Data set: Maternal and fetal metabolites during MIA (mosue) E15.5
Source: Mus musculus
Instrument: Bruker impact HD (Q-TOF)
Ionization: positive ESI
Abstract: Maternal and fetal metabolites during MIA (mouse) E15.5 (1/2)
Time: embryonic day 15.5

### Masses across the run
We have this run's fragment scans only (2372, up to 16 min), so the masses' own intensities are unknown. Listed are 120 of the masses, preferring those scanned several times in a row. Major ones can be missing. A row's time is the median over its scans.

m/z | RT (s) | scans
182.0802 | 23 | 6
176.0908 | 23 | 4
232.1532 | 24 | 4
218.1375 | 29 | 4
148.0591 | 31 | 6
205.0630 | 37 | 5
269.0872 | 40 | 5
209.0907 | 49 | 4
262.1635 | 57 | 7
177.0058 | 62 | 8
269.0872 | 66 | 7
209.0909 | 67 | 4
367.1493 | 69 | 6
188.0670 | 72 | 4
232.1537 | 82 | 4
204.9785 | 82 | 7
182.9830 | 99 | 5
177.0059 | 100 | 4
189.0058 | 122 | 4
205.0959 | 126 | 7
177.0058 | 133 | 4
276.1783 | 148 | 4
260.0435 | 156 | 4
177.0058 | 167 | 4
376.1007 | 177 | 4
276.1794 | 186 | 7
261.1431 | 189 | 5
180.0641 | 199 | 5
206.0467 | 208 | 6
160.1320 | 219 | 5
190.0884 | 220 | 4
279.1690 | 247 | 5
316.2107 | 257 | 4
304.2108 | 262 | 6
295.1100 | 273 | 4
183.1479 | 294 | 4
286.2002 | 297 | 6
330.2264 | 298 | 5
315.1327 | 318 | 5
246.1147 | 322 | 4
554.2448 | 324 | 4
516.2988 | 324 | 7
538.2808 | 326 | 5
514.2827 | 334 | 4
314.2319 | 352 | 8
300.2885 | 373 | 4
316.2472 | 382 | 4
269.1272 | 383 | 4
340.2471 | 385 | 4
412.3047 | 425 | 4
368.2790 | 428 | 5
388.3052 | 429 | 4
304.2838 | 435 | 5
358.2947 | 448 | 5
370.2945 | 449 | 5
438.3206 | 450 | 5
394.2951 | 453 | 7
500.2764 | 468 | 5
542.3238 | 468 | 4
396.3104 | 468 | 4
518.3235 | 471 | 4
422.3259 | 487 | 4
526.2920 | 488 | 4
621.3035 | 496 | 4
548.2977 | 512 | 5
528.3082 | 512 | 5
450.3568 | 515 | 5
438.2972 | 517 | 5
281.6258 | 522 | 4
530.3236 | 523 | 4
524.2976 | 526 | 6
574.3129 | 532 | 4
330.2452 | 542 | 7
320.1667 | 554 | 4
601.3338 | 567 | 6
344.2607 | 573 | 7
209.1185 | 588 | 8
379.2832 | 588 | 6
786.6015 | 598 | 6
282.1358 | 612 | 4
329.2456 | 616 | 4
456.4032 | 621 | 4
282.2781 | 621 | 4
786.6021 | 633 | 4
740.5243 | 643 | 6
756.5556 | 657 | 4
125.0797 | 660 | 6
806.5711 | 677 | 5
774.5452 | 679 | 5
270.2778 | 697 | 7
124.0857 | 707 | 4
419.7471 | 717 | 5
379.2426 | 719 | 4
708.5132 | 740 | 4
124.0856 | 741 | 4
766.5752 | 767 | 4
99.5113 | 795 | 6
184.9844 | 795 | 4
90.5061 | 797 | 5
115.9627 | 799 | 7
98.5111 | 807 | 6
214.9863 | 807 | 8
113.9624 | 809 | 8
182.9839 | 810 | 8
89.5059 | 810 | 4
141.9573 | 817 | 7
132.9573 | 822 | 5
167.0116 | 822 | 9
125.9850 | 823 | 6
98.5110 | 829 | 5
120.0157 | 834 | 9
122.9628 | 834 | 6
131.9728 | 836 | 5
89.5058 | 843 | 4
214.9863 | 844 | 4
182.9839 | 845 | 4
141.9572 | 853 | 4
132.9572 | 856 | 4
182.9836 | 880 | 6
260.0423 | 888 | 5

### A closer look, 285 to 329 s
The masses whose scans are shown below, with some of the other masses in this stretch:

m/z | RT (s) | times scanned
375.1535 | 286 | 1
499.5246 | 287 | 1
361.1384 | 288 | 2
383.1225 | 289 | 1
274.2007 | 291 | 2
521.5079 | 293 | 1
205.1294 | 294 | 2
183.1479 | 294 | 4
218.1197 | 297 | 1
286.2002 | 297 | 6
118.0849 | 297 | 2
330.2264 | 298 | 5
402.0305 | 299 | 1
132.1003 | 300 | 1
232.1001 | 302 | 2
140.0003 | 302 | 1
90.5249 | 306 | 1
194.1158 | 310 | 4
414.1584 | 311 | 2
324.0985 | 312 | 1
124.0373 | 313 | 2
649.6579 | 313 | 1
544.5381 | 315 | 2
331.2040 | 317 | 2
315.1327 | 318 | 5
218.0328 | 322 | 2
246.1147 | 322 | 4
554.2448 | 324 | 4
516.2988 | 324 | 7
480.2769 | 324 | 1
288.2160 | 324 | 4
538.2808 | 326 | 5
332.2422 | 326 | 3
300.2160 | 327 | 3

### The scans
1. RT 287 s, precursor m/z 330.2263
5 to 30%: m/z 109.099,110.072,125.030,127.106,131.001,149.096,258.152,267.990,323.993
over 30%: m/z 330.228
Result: Tentative composition C17H32NO5+.

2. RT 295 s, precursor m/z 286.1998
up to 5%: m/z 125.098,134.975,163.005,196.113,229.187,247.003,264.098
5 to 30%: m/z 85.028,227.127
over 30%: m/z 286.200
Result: acylcarnitine; CAR 8:1; C15H27NO4; [M+H]+. Double-bond position and branching are not determined.
Annotated peaks:
m/z 286.200 precursor
m/z 227.127 C12H19O4+ loss of C3H9N
m/z 85.028 C4H5O2+

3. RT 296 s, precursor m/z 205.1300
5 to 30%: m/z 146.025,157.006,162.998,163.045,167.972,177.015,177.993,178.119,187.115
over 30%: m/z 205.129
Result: Mass differences fit HCN to 178.119.

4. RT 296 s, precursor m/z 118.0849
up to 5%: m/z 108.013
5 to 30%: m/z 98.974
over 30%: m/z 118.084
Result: Tentative composition C5H12NO2+. A better scan would help confirm this.

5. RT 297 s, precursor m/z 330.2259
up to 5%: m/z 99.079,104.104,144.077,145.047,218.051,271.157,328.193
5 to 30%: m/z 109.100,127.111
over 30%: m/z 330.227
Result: Tentative composition C17H32NO5+.
Annotated peaks:
m/z 330.227 precursor
m/z 127.111 C8H15O+
m/z 109.100 C8H13+
m/z 99.079 C6H11O+

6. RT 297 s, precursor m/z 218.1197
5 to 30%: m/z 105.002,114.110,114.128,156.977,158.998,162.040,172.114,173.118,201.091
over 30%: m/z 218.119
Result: Tentative composition C10H20NO2S+. The call may need more than this one scan.

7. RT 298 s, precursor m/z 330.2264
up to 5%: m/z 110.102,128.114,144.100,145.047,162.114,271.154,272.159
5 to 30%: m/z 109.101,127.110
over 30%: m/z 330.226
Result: C17H32NO5+; most likely C17H31NO5 as [M+H]+. No structure assigned.
Annotated peaks:
m/z 330.226 precursor
m/z 145.047 C6H9O4+
m/z 144.100 C7H14NO2+
m/z 127.110 C8H15O+
m/z 109.101 C8H13+

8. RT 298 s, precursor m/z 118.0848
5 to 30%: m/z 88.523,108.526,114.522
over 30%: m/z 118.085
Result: Tentative composition C5H12NO2+. A better scan would help confirm this.

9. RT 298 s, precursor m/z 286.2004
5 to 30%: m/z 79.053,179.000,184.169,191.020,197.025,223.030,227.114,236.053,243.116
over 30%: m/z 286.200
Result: Tentative composition C15H28NO4+.

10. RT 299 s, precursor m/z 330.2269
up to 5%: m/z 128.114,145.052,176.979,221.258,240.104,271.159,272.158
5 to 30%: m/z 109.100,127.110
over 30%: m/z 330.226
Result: Tentative formulas, best first: C17H32NO5+ 0.50. The first would be C17H31NO5 as [M+H]+. If C17H32NO5+: fragments: 127.110 C8H15O+, 109.100 C8H13+.

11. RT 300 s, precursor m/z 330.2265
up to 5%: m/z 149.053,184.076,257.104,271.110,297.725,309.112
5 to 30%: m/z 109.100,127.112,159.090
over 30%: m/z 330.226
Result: Tentative composition C17H32NO5+.

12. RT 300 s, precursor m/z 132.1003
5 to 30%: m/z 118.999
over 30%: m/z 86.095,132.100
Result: Tentatively Leucine, CC(C)CC(N)C(=O)O or a related isomer (C6H13NO2, [M+H]+). A better scan would help confirm this.
Annotated peaks:
m/z 132.100 precursor
m/z 86.095 C5H12N+ loss of CH2O2

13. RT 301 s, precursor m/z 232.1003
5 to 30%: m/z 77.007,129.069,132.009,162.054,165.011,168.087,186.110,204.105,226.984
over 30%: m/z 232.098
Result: Mass differences fit CO to 204.105.

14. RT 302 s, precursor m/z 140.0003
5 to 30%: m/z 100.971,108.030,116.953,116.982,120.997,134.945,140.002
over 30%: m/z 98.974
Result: Likely inorganic or metal-containing ion.

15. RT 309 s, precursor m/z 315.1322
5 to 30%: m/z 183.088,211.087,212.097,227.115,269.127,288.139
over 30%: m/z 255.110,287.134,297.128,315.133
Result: C17H19N2O4+; most likely C17H18N2O4 as [M+H]+. No structure assigned.

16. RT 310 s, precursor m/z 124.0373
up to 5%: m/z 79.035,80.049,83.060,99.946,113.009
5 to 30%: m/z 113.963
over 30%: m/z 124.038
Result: Fragments with one fitting formula: 80.049 C5H6N+.

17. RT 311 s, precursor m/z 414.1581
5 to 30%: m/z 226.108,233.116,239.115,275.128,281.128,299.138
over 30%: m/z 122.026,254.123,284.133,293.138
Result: Unknown.

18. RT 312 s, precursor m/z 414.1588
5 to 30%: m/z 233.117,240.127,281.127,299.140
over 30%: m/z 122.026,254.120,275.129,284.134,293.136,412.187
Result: Unknown.

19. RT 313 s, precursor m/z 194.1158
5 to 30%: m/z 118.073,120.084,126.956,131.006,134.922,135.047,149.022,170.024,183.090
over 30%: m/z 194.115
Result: Tentative composition C11H16NO2+. A better scan would help confirm this.

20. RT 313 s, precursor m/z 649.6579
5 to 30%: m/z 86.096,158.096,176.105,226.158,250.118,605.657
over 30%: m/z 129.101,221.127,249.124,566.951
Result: Fragments with one fitting formula: 158.096 C11H12N+, 86.096 C5H12N+.

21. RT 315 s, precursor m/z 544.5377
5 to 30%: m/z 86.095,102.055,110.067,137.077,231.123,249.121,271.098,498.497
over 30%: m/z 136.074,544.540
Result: Mass differences fit C2H6O to 498.497. Fragments with one fitting formula: 102.055 C4H8NO2+, 86.095 C5H12N+.

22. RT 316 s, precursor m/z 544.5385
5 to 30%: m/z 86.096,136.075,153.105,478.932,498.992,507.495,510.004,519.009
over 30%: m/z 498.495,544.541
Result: Mass differences fit C2H6O to 498.495. Fragments with one fitting formula: 86.096 C5H12N+.

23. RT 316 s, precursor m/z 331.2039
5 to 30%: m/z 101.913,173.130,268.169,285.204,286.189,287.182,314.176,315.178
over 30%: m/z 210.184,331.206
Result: Mass differences fit NH3 to 314.176.

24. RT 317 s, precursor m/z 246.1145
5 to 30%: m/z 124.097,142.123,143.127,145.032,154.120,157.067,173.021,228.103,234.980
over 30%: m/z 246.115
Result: Mass differences fit H2O to 228.103. Fragments with one fitting formula: 142.123 C8H16NO+.

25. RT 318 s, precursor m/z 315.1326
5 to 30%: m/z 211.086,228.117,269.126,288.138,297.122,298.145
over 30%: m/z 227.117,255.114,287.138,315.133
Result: Tentatively C=CC1=C(C)C(=O)NC1=Cc1[nH]c(C=O)c(CCC(=O)O)c1C or a related isomer (C17H18N2O4, [M+H]+). Class: Tetrapyrroles and derivatives.
Annotated peaks:
m/z 315.133 precursor
m/z 297.122 C17H17N2O3+ loss of H2O
m/z 287.138 C16H19N2O3+ loss of CO
m/z 269.126 C16H17N2O2+ loss of CH2O2
m/z 227.117 C14H15N2O+ loss of C3H4O3
m/z 211.086 C13H11N2O+
Ranked candidates for C17H18N2O4 [M+H]+:
C=CC1=C(C)C(=O)NC1=Cc1[nH]c(C=O)c(CCC(=O)O)c1C (0.41)
C=CC1=C(C)C(=Cc2[nH]c(C=O)c(CCC(=O)O)c2C)NC1=O (0.23)
not listed (0.36)

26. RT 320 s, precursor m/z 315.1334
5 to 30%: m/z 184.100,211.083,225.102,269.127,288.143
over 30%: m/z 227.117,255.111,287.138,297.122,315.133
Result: Tentatively C=CC1=C(C)C(=O)NC1=Cc1[nH]c(C=O)c(CCC(=O)O)c1C or a related isomer (C17H18N2O4, [M+H]+). Class: Tetrapyrroles and derivatives.
Annotated peaks:
m/z 315.133 precursor
m/z 297.122 C17H17N2O3+ loss of H2O
m/z 287.138 C16H19N2O3+ loss of CO
m/z 269.127 C16H17N2O2+ loss of CH2O2
m/z 255.111 C15H15N2O2+ loss of C2H4O2
m/z 227.117 C14H15N2O+ loss of C3H4O3
m/z 225.102 C14H13N2O+ loss of C3H6O3
m/z 211.083 C13H11N2O+
Ranked candidates for C17H18N2O4 [M+H]+:
C=CC1=C(C)C(=O)NC1=Cc1[nH]c(C=O)c(CCC(=O)O)c1C (0.41)
C=CC1=C(C)C(=Cc2[nH]c(C=O)c(CCC(=O)O)c2C)NC1=O (0.23)
not listed (0.36)

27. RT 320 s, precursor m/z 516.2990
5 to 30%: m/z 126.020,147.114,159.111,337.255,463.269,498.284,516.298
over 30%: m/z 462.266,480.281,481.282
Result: The ion is C26H46NO7S+. Class: Steroids and steroid derivatives.
Annotated peaks:
m/z 516.298 precursor
m/z 498.284 C26H44NO6S+ loss of H2O
m/z 462.266 C26H40NO4S+ loss of 3 H2O
m/z 126.020 C2H8NO3S+

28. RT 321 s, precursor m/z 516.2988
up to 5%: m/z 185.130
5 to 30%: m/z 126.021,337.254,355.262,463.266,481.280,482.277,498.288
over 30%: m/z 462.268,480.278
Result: The ion is C26H46NO7S+.

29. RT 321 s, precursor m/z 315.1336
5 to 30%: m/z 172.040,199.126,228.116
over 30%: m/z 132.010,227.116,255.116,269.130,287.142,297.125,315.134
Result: Tentative composition C17H19N2O4+.

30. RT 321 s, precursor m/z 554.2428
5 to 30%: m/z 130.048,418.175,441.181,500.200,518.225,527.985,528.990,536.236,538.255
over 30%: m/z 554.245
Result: No annotation.

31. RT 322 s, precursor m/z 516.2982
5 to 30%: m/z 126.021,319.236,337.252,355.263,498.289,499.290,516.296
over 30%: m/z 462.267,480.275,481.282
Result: [M+H]+ of C26H45NO7S. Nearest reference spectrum taurohyocholic acid, CC(CCC(=O)NCCS(=O)(=O)O)C1CCC2C3C(O)C(O)C4CC(O)CCC4(C)C3CCC12C; the fit is partial, so an isomer is as likely. (Steroids and steroid derivatives).
Annotated peaks:
m/z 516.296 precursor
m/z 480.275 C26H42NO5S+ loss of 2 H2O
m/z 462.267 C26H40NO4S+ loss of 3 H2O
m/z 126.021 C2H8NO3S+

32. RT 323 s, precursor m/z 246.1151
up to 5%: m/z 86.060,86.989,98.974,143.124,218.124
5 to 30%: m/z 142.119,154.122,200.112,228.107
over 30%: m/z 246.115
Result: Fragments with one fitting formula: 86.060 C4H8NO+.

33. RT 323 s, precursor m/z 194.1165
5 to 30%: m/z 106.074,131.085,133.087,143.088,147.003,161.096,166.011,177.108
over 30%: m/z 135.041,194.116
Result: C11H16NO2+; most likely C11H15NO2 as [M+H]+. No structure assigned.

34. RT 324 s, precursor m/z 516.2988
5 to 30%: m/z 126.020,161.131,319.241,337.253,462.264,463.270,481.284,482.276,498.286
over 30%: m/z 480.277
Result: Formula C26H45NO7S, ion [M+H]+. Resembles taurohyocholic acid (CC(CCC(=O)NCCS(=O)(=O)O)C1CCC2C3C(O)C(O)C4CC(O)CCC4(C)C3CCC12C) but not peak for peak; possibly an isomer. Compound class: Steroids and steroid derivatives.
Annotated peaks:
m/z 498.286 C26H44NO6S+ loss of H2O
m/z 480.277 C26H42NO5S+ loss of 2 H2O
m/z 462.264 C26H40NO4S+ loss of 3 H2O
m/z 126.020 C2H8NO3S+

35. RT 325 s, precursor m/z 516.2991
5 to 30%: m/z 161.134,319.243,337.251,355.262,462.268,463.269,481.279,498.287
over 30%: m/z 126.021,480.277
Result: Tentative: taurohyocholic acid (C26H45NO7S, [M+H]+), CC(CCC(=O)NCCS(=O)(=O)O)C1CCC2C3C(O)C(O)C4CC(O)CCC4(C)C3CCC12C, or a close isomer. Belongs to Lipids and lipid-like molecules > Steroids and steroid derivatives.
Annotated peaks:
m/z 498.287 C26H44NO6S+ loss of H2O
m/z 480.277 C26H42NO5S+ loss of 2 H2O
m/z 126.021 C2H8NO3S+

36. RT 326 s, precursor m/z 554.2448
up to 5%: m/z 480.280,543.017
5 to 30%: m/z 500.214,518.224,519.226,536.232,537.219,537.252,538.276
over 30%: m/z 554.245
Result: Tentative formulas, best first: C34H37NO4P+ 0.73; C27H37N3NaO8+ 0.27. If C34H37NO4P+: assigned ions: 537.219 C34H34O4P+, 536.232 C34H35NO3P+. Mass differences fit NH3 to 537.219, H2O to 536.232, 2 H2O to 518.224.

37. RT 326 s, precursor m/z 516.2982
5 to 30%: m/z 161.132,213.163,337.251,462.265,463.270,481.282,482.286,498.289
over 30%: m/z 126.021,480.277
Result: Level 3: C26H45NO7S | [M+H]+ | taurohyocholic acid or isomer | CC(CCC(=O)NCCS(=O)(=O)O)C1CCC2C3C(O)C(O)C4CC(O)CCC4(C)C3CCC12C. Compound class: Lipids and lipid-like molecules / Steroids and steroid derivatives.
Annotated peaks:
m/z 480.277 C26H42NO5S+ loss of 2 H2O
m/z 462.265 C26H40NO4S+ loss of 3 H2O
m/z 126.021 C2H8NO3S+

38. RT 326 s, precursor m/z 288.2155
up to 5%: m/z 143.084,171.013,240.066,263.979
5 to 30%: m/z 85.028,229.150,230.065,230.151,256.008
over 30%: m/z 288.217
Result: The ion is C15H30NO4+.

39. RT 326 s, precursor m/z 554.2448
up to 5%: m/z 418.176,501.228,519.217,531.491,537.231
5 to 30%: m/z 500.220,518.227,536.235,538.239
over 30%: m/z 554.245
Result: Mass differences fit H2O to 536.235.

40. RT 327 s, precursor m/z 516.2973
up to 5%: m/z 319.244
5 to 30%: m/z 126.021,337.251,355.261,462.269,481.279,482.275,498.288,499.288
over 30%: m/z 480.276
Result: [M+H]+ of C26H45NO7S. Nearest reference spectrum taurohyocholic acid, C(CNC(=O)CCC(C)C1CCC2C3C(O)C(O)C4CC(O)CCC4(C)C3CCC12C)S(=O)(=O)O; the fit is partial, so an isomer is as likely. Class: Steroids and steroid derivatives.
Annotated peaks:
m/z 498.288 C26H44NO6S+ loss of H2O
m/z 480.276 C26H42NO5S+ loss of 2 H2O
m/z 355.261 C24H35O2+
m/z 126.021 C2H8NO3S+

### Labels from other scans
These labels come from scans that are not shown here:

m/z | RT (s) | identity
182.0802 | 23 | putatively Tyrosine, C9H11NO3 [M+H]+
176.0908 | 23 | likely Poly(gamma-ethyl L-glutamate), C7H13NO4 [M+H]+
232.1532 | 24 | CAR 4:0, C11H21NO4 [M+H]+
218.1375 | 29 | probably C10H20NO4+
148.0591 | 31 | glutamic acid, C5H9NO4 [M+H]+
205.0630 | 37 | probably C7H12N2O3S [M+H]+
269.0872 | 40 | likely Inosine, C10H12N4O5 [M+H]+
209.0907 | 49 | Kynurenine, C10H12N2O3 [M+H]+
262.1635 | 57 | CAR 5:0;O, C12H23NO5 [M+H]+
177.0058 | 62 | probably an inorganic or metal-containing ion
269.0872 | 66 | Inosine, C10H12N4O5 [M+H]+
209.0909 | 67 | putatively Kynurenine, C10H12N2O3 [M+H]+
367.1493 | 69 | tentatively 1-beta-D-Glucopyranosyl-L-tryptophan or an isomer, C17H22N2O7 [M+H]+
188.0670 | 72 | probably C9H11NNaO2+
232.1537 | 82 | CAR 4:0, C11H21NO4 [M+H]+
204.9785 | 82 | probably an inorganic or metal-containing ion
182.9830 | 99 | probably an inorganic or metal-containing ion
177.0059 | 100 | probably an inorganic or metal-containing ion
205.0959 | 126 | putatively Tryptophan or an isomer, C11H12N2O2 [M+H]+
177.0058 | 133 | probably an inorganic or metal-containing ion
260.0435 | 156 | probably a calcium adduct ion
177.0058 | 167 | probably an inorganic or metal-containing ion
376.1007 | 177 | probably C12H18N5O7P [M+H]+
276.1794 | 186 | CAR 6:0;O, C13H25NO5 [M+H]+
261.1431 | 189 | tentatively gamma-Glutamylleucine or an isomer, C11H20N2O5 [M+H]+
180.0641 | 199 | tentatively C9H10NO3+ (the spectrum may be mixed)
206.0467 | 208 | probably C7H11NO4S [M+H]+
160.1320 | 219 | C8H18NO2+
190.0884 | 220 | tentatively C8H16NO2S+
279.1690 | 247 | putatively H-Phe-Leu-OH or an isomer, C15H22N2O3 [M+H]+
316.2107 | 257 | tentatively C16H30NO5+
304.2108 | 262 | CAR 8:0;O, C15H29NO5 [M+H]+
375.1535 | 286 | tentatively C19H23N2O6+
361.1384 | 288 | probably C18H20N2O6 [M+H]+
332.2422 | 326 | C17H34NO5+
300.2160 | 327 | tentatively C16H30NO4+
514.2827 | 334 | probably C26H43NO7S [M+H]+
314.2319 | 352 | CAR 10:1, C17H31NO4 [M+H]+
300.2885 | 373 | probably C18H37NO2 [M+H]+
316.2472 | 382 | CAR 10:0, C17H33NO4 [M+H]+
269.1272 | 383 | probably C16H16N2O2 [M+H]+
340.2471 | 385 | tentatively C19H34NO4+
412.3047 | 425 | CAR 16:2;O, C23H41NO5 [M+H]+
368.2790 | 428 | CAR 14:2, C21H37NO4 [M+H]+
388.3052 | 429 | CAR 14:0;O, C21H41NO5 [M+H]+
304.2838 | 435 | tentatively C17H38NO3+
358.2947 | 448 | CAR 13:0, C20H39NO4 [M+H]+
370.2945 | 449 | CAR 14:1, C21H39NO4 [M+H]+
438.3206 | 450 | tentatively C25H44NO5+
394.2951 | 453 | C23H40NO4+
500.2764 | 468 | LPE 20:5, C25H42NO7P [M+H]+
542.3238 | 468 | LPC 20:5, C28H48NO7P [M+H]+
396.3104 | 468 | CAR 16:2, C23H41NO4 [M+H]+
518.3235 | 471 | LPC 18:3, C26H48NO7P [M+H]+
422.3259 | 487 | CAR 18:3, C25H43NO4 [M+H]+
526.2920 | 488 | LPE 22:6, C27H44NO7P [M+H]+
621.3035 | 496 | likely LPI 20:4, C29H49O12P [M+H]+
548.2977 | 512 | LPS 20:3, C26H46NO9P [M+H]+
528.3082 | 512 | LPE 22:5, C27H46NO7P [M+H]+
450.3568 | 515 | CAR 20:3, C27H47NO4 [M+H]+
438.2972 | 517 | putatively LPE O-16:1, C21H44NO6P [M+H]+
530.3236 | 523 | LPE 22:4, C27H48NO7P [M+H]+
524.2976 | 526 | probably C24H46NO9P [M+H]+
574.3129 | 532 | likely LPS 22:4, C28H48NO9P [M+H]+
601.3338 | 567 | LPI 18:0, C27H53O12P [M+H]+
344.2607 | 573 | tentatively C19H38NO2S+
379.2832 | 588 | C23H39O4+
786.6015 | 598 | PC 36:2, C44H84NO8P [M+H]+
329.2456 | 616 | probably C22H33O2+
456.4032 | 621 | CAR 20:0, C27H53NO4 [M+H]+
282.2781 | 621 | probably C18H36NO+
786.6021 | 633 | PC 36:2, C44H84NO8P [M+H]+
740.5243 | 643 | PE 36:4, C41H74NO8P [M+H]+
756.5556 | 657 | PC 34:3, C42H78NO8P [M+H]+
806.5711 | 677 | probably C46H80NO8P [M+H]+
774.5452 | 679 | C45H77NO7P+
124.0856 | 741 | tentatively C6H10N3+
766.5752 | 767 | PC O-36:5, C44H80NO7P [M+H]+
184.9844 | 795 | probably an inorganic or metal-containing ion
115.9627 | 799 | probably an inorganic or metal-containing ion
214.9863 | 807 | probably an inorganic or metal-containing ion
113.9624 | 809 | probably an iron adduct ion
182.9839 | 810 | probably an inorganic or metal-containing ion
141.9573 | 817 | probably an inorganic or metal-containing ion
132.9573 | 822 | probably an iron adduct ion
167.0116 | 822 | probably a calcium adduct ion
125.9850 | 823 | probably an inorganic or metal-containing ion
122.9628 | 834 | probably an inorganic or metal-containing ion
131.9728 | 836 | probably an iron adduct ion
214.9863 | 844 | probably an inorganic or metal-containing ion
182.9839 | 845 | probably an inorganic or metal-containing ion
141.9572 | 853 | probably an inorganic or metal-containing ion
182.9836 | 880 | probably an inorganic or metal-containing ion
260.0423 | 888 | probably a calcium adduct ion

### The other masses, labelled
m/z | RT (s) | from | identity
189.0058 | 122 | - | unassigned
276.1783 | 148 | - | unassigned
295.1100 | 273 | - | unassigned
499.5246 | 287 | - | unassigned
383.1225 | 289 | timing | probably [M+Na]+ of the molecule that gives 361.1384 (C18H20N2O6)
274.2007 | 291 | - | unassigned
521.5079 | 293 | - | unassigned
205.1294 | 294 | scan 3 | unassigned
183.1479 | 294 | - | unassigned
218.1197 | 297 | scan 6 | tentatively C10H20NO2S+
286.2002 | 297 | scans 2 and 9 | CAR 8:1, C15H27NO4 [M+H]+
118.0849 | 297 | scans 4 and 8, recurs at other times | tentatively C5H12NO2+ (perhaps background, or a peak's tail)
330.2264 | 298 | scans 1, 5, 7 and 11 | probably C17H31NO5 [M+H]+
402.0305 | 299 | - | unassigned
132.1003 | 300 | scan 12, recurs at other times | tentatively Leucine or an isomer, C6H13NO2 [M+H]+ (perhaps background, or a peak's tail)
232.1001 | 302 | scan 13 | unassigned
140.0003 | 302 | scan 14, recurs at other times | probably an inorganic or metal-containing ion (perhaps background, or a peak's tail)
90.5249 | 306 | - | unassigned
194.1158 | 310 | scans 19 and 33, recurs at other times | probably C11H15NO2 [M+H]+ (perhaps background, or a peak's tail)
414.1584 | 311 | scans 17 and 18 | unassigned
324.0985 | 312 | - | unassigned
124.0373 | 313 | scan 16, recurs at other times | unassigned (perhaps background, or a peak's tail)
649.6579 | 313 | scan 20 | unassigned
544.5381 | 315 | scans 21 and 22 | unassigned
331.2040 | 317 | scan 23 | unassigned
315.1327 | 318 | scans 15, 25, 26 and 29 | tentatively C=CC1=C(C)C(=O)NC1=Cc1[nH]c(C=O)c(CCC(=O)O)c1C or an isomer, C17H18N2O4 [M+H]+
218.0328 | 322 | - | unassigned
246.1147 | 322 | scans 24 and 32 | unassigned
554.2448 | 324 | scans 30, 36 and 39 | unassigned
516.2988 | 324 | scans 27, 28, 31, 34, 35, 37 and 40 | tentatively taurohyocholic acid or an isomer, C26H45NO7S [M+H]+
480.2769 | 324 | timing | probably [M+H-2H2O]+ of the molecule that gives 516.2988 (tentatively taurohyocholic acid or an isomer)
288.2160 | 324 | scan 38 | probably C15H30NO4+
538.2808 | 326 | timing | probably [M+Na]+ of the molecule that gives 516.2988 (tentatively taurohyocholic acid or an isomer)
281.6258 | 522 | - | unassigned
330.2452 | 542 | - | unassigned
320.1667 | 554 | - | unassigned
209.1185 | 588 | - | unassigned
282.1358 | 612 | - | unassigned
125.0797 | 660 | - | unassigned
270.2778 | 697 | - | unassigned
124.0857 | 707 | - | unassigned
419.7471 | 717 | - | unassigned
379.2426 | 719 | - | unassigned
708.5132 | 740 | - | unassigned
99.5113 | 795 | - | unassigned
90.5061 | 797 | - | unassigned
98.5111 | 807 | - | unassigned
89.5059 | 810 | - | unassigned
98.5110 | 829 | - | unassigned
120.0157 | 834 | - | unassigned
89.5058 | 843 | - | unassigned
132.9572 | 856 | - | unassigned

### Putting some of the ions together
- At 288 s, 2 masses probably come from one molecule, C18H20N2O6: 361.1384 [M+H]+ and 383.1225 [M+Na]+.
- At 324 s, 3 masses probably come from one molecule, tentatively taurohyocholic acid or an isomer (C26H45NO7S): 516.2988 [M+H]+, 538.2808 [M+Na]+ and 480.2769 [M+H-2H2O]+.